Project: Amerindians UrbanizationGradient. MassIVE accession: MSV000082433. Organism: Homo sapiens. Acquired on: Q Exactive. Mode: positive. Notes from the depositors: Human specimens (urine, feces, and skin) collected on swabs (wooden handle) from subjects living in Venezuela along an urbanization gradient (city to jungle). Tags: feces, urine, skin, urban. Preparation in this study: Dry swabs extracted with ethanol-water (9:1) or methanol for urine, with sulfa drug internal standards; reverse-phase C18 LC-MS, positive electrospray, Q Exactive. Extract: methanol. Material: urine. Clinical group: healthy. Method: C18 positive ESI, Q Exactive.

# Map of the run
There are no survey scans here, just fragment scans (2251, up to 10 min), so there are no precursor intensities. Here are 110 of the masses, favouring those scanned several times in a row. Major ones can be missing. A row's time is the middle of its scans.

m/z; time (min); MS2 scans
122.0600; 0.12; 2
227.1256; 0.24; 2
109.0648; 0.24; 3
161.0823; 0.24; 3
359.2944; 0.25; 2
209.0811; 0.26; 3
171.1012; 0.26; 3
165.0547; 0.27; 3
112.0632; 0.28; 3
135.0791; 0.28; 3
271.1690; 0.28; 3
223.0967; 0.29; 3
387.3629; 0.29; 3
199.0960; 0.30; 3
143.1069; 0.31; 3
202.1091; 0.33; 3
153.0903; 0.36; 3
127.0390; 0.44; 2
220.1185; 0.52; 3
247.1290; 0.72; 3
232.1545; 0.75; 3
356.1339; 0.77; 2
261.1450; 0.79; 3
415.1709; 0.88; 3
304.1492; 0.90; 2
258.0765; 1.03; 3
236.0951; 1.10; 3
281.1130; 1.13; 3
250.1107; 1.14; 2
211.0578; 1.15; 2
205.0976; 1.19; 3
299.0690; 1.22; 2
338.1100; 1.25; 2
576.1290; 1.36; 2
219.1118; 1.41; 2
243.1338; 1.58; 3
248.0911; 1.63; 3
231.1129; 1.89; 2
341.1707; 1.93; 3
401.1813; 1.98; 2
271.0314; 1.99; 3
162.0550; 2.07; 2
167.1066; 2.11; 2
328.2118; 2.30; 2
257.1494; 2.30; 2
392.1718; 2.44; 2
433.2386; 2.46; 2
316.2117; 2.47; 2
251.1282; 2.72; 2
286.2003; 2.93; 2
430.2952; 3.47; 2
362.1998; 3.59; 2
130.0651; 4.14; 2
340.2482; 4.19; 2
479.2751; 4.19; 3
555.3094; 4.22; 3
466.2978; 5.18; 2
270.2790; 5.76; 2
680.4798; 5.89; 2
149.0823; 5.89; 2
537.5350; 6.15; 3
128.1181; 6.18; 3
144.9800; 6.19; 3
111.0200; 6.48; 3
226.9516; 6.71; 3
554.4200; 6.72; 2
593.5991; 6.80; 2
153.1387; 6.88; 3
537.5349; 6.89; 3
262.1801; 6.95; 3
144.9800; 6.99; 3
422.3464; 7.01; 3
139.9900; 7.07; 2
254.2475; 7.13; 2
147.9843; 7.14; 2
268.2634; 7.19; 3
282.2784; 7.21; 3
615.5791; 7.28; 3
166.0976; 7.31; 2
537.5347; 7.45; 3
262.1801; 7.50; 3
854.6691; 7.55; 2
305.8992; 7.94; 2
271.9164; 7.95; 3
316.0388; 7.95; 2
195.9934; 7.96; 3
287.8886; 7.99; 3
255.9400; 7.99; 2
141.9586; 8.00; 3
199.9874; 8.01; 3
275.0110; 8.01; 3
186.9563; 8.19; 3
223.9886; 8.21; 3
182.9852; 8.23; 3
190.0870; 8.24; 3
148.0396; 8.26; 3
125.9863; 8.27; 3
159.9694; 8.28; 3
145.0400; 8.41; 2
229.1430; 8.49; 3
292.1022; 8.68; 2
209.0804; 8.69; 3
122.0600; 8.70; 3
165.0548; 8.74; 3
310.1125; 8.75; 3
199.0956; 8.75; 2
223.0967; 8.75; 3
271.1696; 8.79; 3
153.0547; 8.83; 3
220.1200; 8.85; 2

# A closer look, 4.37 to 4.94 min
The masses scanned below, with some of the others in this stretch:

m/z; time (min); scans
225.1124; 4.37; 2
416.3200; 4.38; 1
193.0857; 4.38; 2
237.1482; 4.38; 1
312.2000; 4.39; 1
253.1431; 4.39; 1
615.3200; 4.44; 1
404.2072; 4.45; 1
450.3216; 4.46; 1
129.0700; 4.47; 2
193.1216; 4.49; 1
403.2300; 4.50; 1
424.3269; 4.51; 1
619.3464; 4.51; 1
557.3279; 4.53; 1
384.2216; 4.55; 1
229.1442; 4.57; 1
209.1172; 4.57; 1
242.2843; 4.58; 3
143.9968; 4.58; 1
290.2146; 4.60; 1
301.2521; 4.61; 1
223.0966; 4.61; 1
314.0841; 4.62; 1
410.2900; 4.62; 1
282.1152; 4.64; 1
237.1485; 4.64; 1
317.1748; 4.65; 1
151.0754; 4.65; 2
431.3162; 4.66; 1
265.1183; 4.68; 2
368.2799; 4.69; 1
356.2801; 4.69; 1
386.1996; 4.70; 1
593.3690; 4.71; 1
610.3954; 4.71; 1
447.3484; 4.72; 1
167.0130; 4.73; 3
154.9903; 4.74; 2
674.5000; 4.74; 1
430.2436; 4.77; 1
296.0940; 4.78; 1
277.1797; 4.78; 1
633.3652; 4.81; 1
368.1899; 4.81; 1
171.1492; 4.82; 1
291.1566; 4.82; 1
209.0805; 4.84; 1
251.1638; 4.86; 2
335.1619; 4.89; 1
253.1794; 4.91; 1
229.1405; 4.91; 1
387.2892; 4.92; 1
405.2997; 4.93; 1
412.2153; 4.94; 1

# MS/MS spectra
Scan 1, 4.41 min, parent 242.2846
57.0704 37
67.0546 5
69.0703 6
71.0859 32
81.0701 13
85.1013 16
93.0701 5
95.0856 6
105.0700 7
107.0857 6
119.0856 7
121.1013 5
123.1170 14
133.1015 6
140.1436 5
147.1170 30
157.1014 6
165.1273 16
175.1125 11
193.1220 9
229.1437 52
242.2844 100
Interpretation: Best ion formula, uncertain: C16H36N+.

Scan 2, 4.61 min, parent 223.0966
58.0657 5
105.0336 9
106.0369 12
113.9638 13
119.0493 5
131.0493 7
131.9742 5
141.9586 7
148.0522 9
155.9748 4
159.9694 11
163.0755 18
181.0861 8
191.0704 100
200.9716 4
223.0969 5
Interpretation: Ion formula C12H15O4+; adduct and structure open. Possibly formed in the source. Estimated probability 1.00.
Peaks: m/z 223.0969 precursor; m/z 191.0704 C11H11O3+ (CH4O lost); m/z 181.0861 C10H13O3+ (C2H2O lost); m/z 163.0755 C10H11O2+ (C2H4O2 lost); m/z 131.0493 C9H7O+ (C3H8O3 lost); m/z 119.0493 C8H7O+ (C4H8O3 lost); m/z 105.0336 C7H5O+ (C5H10O3 lost)

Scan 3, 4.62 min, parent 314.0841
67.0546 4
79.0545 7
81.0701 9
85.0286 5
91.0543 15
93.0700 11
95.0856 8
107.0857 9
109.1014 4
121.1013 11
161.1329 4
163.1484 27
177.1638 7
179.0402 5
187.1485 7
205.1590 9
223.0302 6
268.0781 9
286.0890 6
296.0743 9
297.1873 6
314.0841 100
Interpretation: Precursor loses H2O to 296.0743, CO to 286.0890, CH2O2 to 268.0781. Fragments with one fitting formula: 109.1014 C8H13+, 107.0857 C8H11+, 95.0856 C7H11+, 93.0700 C7H9+, 91.0543 C7H7+, 85.0286 C4H5O2+, 81.0701 C6H9+, 79.0545 C6H7+, 67.0546 C5H7+. No confident formula. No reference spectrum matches.

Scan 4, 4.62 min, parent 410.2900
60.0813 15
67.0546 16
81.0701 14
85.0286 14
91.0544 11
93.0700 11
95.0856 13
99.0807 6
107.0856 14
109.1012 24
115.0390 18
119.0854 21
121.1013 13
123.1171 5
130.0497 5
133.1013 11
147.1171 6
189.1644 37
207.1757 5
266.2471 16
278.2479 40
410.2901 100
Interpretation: Likely formula C23H39NO5 ([M+H]+, ion C23H40NO5+). Estimated probability 0.78.
Peaks: m/z 410.2901 precursor; m/z 278.2479 C18H32NO+ (C5H8O4 lost); m/z 266.2471 C17H32NO+ (C6H8O4 lost); m/z 189.1644 C14H21+; m/z 147.1171 C11H15+; m/z 133.1013 C10H13+; m/z 130.0497 C5H8NO3+; m/z 123.1171 C9H15+; m/z 121.1013 C9H13+; m/z 119.0854 C9H11+; m/z 115.0390 C5H7O3+; m/z 109.1012 C8H13+; m/z 107.0856 C8H11+; m/z 99.0807 C6H11O+; m/z 95.0856 C7H11+; m/z 93.0700 C7H9+; m/z 91.0544 C7H7+; m/z 85.0286 C4H5O2+; m/z 81.0701 C6H9+; m/z 67.0546 C5H7+; m/z 60.0813 C3H10N+

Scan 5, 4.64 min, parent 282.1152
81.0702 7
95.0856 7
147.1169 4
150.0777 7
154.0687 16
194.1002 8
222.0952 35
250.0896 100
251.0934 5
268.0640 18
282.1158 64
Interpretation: Best ion formula, uncertain: C14H20NO3S+. Estimated probability 0.61.
Peaks: m/z 282.1158 precursor; m/z 250.0896 C13H16NO2S+ (CH4O lost); m/z 222.0952 C12H16NOS+ (C2H4O2 lost); m/z 194.1002 C11H16NS+ (C3H4O3 lost); m/z 154.0687 C8H12NS+ (C6H8O3 lost); m/z 147.1169 C11H15+ (C3H5NO3S lost); m/z 95.0856 C7H11+ (C7H9NO3S lost); m/z 81.0702 C6H9+

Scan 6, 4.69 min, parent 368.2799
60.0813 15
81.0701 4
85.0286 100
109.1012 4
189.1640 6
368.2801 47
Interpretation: Fragments are those of a acylcarnitine. Mass fits CAR 14:2, C21H37NO4, as [M+H]+.
Peaks: m/z 368.2801 precursor; m/z 189.1640 C14H21+ (C7H17NO4 lost); m/z 109.1012 C8H13+; m/z 85.0286 C4H5O2+; m/z 81.0701 C6H9+; m/z 60.0813 C3H10N+

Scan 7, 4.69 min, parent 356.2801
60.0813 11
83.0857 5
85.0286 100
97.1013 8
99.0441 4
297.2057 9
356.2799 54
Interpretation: acylcarnitine; CAR 13:1; C20H37NO4; [M+H]+.
Peaks: m/z 356.2799 precursor; m/z 297.2057 C17H29O4+ (C3H9N lost); m/z 99.0441 C5H7O2+; m/z 97.1013 C7H13+; m/z 85.0286 C4H5O2+; m/z 83.0857 C6H11+; m/z 60.0813 C3H10N+

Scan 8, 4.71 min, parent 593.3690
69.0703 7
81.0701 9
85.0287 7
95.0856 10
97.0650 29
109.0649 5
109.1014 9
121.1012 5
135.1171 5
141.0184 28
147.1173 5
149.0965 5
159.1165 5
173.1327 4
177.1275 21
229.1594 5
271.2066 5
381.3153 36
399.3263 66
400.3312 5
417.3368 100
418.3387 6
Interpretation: Likely formula C33H52O9 ([M+H]+, ion C33H53O9+). Estimated probability 0.97. Likely class: Steroids and steroid derivatives.
Peaks: m/z 417.3368 C27H45O3+ (C6H8O6 lost); m/z 399.3263 C27H43O2+ (C6H10O7 lost); m/z 381.3153 C27H41O+; m/z 271.2066 C19H27O+; m/z 229.1594 C16H21O+; m/z 177.1275 C12H17O+; m/z 173.1327 C13H17+; m/z 159.1165 C12H15+; m/z 149.0965 C10H13O+; m/z 147.1173 C11H15+; m/z 141.0184 C6H5O4+; m/z 135.1171 C10H15+; m/z 121.1012 C9H13+; m/z 109.1014 C8H13+; m/z 109.0649 C7H9O+; m/z 97.0650 C6H9O+; m/z 95.0856 C7H11+; m/z 85.0287 C4H5O2+; m/z 81.0701 C6H9+; m/z 69.0703 C5H9+

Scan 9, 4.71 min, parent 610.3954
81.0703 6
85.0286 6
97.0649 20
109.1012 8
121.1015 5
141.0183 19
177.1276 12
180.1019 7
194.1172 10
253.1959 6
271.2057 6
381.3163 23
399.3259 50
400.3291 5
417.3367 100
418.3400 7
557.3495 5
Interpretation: Comes out with scan 8, and together they fit one molecule, C33H52O9, as [M+H]+ there and [M+NH4]+ here. So this ion is probably C33H56NO9+.
Peaks: m/z 557.3495 C33H49O7+ (2 H2O + NH3 lost); m/z 417.3367 C27H45O3+ (C6H11NO6 lost); m/z 399.3259 C27H43O2+; m/z 381.3163 C27H41O+; m/z 271.2057 C19H27O+; m/z 253.1959 C19H25+; m/z 194.1172 C11H16NO2+; m/z 180.1019 C10H14NO2+; m/z 177.1276 C12H17O+; m/z 141.0183 C6H5O4+; m/z 121.1015 C9H13+; m/z 109.1012 C8H13+; m/z 97.0649 C6H9O+; m/z 85.0286 C4H5O2+; m/z 81.0703 C6H9+

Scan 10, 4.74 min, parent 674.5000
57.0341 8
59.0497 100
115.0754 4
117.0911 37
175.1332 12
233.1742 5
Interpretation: C33H68O12, seen as [M+NH4]+; assigned to PPG (11), CC(O)COC(C)COC(C)COC(C)COC(C)COC(C)COC(C)COC(C)COC(C)COC(C)COC(C)CO. Estimated probability 0.94. Likely class: Organooxygen compounds.
Peaks: m/z 233.1742 C12H25O4+; m/z 175.1332 C9H19O3+; m/z 117.0911 C6H13O2+; m/z 115.0754 C6H11O2+; m/z 59.0497 C3H7O+; m/z 57.0341 C3H5O+
Structure candidates for C33H68O12 [M+NH4]+, most likely first: PPG (11), CC(O)COC(C)COC(C)COC(C)COC(C)COC(C)COC(C)COC(C)COC(C)COC(C)COC(C)CO (0.94); none of these (0.06)

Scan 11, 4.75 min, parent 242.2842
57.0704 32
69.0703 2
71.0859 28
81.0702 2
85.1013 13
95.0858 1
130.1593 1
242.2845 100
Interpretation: Ion formula C16H36N+; adduct and structure open. Estimated probability 1.00. Likely class: Organonitrogen compounds.
Peaks: m/z 242.2845 precursor; m/z 130.1593 C8H20N+ (C8H16 lost); m/z 85.1013 C6H13+ (C10H23N lost); m/z 71.0859 C5H11+ (C11H25N lost); m/z 69.0703 C5H9+; m/z 57.0704 C4H9+ (C12H27N lost)

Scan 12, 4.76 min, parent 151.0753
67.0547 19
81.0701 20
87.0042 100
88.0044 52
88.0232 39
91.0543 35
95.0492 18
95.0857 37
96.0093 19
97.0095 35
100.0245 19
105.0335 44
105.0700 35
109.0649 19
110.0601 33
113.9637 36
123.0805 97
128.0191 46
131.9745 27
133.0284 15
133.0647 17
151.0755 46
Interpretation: Likely formula C9H10O2 ([M+H]+, ion C9H11O2+).

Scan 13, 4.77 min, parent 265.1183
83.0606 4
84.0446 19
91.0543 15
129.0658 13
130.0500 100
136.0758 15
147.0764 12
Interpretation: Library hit: Phenylacetylglutamine; C13H16N2O4; [M+H]+; NC(=O)CCC(NC(=O)Cc1ccccc1)C(=O)O.
Peaks: m/z 147.0764 C5H11N2O3+ from *NC(CCC(N)=O)C(=O)O; m/z 136.0758 C8H10NO+ from *NC(=O)Cc1ccccc1; m/z 130.0500 C5H8NO3+ from *C(CCC(N)=O)C(=O)O; m/z 129.0658 C5H9N2O2+ (C8H8O2 lost); m/z 91.0543 C7H7+ benzyl/tropylium; m/z 84.0446 C4H6NO+ (C9H11NO3 lost); m/z 83.0606 C4H7N2+ (C9H10O4 lost)

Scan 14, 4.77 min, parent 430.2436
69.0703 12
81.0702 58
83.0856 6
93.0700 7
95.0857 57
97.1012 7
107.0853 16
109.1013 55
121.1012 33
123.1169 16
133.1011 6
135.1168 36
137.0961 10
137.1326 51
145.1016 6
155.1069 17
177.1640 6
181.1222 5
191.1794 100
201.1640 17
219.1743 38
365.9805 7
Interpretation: Likely formula C21H32O8 ([M+NH4]+, ion C21H36NO8+). Estimated probability 0.96.
Peaks: m/z 219.1743 C15H23O+; m/z 201.1640 C15H21+; m/z 191.1794 C14H23+; m/z 181.1222 C11H17O2+; m/z 177.1640 C13H21+; m/z 155.1069 C9H15O2+; m/z 145.1016 C11H13+; m/z 137.1326 C10H17+; m/z 137.0961 C9H13O+; m/z 135.1168 C10H15+; m/z 133.1011 C10H13+; m/z 123.1169 C9H15+; m/z 121.1012 C9H13+; m/z 109.1013 C8H13+; m/z 107.0853 C8H11+; m/z 97.1012 C7H13+; m/z 95.0857 C7H11+; m/z 93.0700 C7H9+; m/z 83.0856 C6H11+; m/z 81.0702 C6H9+; m/z 69.0703 C5H9+

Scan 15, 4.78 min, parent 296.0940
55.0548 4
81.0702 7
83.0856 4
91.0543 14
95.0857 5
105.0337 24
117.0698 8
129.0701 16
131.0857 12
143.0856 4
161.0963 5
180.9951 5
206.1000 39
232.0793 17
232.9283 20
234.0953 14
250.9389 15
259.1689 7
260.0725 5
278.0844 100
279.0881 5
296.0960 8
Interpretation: Precursor loses H2O to 278.0844, CH2O2 + H2O to 232.0793. Fragments with one fitting formula: 131.0857 C10H11+, 129.0701 C10H9+, 117.0698 C9H9+, 91.0543 C7H7+, 81.0702 C6H9+. Candidate ion formulas, none certain: C14H18NO4S+, score 0.44. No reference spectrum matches.

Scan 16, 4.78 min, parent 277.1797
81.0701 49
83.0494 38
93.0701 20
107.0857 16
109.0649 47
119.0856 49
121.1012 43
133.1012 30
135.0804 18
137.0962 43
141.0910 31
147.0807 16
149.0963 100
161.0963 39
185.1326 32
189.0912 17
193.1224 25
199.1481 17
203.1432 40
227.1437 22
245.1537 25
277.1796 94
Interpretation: Ion formula C17H25O3+; adduct and structure open. Estimated probability 1.00.
Peaks: m/z 277.1796 precursor; m/z 245.1537 C16H21O2+ (CH4O lost); m/z 227.1437 C16H19O+; m/z 203.1432 C14H19O+ (C3H6O2 lost); m/z 199.1481 C15H19+ (C2H6O3 lost); m/z 193.1224 C12H17O2+ (C5H8O lost); m/z 189.0912 C12H13O2+ (C5H12O lost); m/z 185.1326 C14H17+ (C3H8O3 lost); m/z 161.0963 C11H13O+ (C6H12O2 lost); m/z 149.0963 C10H13O+ (C7H12O2 lost); m/z 147.0807 C10H11O+ (C7H14O2 lost); m/z 141.0910 C8H13O2+ (C9H12O lost); m/z 137.0962 C9H13O+ (C8H12O2 lost); m/z 135.0804 C9H11O+ (C8H14O2 lost); m/z 133.1012 C10H13+ (C7H12O3 lost); m/z 121.1012 C9H13+ (C8H12O3 lost); m/z 119.0856 C9H11+ (C8H14O3 lost); m/z 109.0649 C7H9O+ (C10H16O2 lost); m/z 107.0857 C8H11+ (C9H14O3 lost); m/z 93.0701 C7H9+ (C10H16O3 lost); m/z 83.0494 C5H7O+ (C12H18O2 lost); m/z 81.0701 C6H9+ (C11H16O3 lost)

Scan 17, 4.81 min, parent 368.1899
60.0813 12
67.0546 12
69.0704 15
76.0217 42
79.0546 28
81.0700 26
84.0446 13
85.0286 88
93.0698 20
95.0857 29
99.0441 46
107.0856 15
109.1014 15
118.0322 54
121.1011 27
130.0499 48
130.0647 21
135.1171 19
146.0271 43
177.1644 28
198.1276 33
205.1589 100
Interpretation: Best ion formula, uncertain: C19H30NO4S+. Estimated probability 0.76. Likely class: Carboxylic acids and derivatives.
Peaks: m/z 205.1589 C14H21O+ (C5H9NO3S lost); m/z 198.1276 C14H16N+; m/z 177.1644 C13H21+ (C6H9NO4S lost); m/z 146.0271 C5H8NO2S+; m/z 135.1171 C10H15+; m/z 130.0647 C9H8N+; m/z 130.0499 C5H8NO3+; m/z 121.1011 C9H13+; m/z 118.0322 C4H8NOS+; m/z 109.1014 C8H13+; m/z 107.0856 C8H11+; m/z 99.0441 C5H7O2+; m/z 95.0857 C7H11+; m/z 93.0698 C7H9+; m/z 85.0286 C4H5O2+; m/z 84.0446 C4H6NO+; m/z 81.0700 C6H9+; m/z 79.0546 C6H7+; m/z 76.0217 C2H6NS+; m/z 69.0704 C5H9+; m/z 67.0546 C5H7+; m/z 60.0813 C3H10N+

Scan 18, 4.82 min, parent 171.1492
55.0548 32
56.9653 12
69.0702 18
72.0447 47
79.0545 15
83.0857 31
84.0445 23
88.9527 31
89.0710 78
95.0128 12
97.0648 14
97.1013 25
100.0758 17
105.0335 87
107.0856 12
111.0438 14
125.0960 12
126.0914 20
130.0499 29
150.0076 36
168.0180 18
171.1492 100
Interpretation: Likely formula C9H18N2O ([M+H]+, ion C9H19N2O+). A better scan would help confirm this. Estimated probability 0.87.
Peaks: m/z 171.1492 precursor; m/z 126.0914 C7H12NO+ (C2H7N lost); m/z 125.0960 C8H13O+ (CH6N2 lost); m/z 107.0856 C8H11+; m/z 100.0758 C5H10NO+ (C4H9N lost); m/z 97.1013 C7H13+ (C2H6N2O lost); m/z 97.0648 C6H9O+ (C3H10N2 lost); m/z 89.0710 C3H9N2O+ (C6H10 lost); m/z 84.0445 C4H6NO+ (C5H13N lost); m/z 83.0857 C6H11+ (C3H8N2O lost); m/z 79.0545 C6H7+; m/z 72.0447 C3H6NO+ (C6H13N lost); m/z 69.0702 C5H9+ (C4H10N2O lost); m/z 55.0548 C4H7+ (C5H12N2O lost)

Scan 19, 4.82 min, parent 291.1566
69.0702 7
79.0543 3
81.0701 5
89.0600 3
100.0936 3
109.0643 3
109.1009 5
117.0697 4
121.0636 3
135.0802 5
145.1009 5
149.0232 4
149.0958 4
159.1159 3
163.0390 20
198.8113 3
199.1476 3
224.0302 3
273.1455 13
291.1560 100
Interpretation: Best ion formula, uncertain: C15H24NaO4+. Estimated probability 0.70.
Peaks: m/z 291.1560 precursor; m/z 273.1455 C15H22NaO3+ (H2O lost); m/z 199.1476 C15H19+; m/z 149.0958 C10H13O+ (C5H11NaO3 lost); m/z 145.1009 C11H13+; m/z 135.0802 C9H11O+ (C6H13NaO3 lost); m/z 117.0697 C9H9+; m/z 109.1009 C8H13+ (C7H11NaO4 lost); m/z 109.0643 C7H9O+ (C8H15NaO3 lost); m/z 81.0701 C6H9+; m/z 79.0543 C6H7+; m/z 69.0702 C5H9+

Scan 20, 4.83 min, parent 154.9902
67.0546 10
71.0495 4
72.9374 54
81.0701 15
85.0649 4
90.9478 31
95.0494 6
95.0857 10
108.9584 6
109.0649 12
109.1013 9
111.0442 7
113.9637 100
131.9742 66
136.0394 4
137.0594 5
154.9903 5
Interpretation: Likely inorganic or metal-containing ion. Estimated probability 0.80.

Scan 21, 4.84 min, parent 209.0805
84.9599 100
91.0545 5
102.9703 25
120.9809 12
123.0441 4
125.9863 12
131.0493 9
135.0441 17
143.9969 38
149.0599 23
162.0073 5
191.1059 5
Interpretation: Best ion formula, uncertain: C11H13O4+. The call may need more than this one scan. Some main peaks are unassigned, so the spectrum may be mixed.

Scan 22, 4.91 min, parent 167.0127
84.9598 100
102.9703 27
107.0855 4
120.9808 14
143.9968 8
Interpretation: Likely inorganic or metal-containing ion. Estimated probability 0.80.

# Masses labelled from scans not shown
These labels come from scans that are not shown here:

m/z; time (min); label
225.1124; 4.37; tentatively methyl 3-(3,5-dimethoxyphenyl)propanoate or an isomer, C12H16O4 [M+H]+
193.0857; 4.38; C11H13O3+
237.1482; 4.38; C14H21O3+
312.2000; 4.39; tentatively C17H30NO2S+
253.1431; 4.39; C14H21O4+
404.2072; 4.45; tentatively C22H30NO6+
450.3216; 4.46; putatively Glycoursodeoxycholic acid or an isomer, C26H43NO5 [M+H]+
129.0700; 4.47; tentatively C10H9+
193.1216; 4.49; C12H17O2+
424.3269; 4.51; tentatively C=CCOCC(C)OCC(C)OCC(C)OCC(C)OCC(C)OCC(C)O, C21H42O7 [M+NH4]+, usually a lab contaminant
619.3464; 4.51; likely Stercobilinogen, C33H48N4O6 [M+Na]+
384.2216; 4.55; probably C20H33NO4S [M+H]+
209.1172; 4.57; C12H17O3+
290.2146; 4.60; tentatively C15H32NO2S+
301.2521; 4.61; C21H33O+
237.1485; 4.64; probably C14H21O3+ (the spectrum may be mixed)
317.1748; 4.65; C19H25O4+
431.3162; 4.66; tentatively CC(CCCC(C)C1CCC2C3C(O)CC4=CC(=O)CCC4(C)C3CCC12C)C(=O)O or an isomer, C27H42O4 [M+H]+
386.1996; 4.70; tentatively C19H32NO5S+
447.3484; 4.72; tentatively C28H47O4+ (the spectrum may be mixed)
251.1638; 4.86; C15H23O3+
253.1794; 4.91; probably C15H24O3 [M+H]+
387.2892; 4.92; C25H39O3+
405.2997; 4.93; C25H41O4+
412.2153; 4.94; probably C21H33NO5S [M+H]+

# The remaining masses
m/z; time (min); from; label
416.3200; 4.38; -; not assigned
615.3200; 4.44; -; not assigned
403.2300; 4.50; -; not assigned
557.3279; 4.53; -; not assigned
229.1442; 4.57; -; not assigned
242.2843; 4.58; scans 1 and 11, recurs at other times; tentatively C16H36N+ (perhaps background, or a peak's tail)
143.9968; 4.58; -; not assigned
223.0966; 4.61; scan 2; C12H15O4+
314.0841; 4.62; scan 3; not assigned
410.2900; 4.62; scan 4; probably C23H39NO5 [M+H]+
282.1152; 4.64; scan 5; tentatively C14H20NO3S+
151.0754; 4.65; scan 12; probably C9H10O2 [M+H]+
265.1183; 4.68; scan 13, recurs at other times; putatively Phenylacetylglutamine, C13H16N2O4 [M+H]+ (perhaps background, or a peak's tail)
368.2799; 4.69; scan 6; CAR 14:2, C21H37NO4 [M+H]+
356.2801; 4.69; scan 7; CAR 13:1, C20H37NO4 [M+H]+
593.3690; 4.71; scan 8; probably C33H52O9 [M+H]+
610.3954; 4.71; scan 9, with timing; probably [M+NH4]+ of the molecule that gives 593.3690 (C33H52O9)
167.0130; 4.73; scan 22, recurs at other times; probably an inorganic or metal-containing ion (perhaps background, or a peak's tail)
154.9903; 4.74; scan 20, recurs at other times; probably an inorganic or metal-containing ion (perhaps background, or a peak's tail)
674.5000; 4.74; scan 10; PPG (11), C33H68O12 [M+NH4]+, usually a lab contaminant
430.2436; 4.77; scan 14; probably C21H32O8 [M+NH4]+
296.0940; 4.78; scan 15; not assigned
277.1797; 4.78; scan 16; C17H25O3+
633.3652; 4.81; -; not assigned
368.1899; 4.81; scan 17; tentatively C19H30NO4S+
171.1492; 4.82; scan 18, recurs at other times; probably C9H18N2O [M+H]+ (perhaps background, or a peak's tail)
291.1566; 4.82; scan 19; tentatively C15H24NaO4+
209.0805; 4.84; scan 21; tentatively C11H13O4+ (the spectrum may be mixed)
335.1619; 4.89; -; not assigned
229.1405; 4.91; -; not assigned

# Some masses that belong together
- At 4.71 min, 2 masses probably come from one molecule, C33H52O9: 593.3690 [M+H]+ and 610.3954 [M+NH4]+.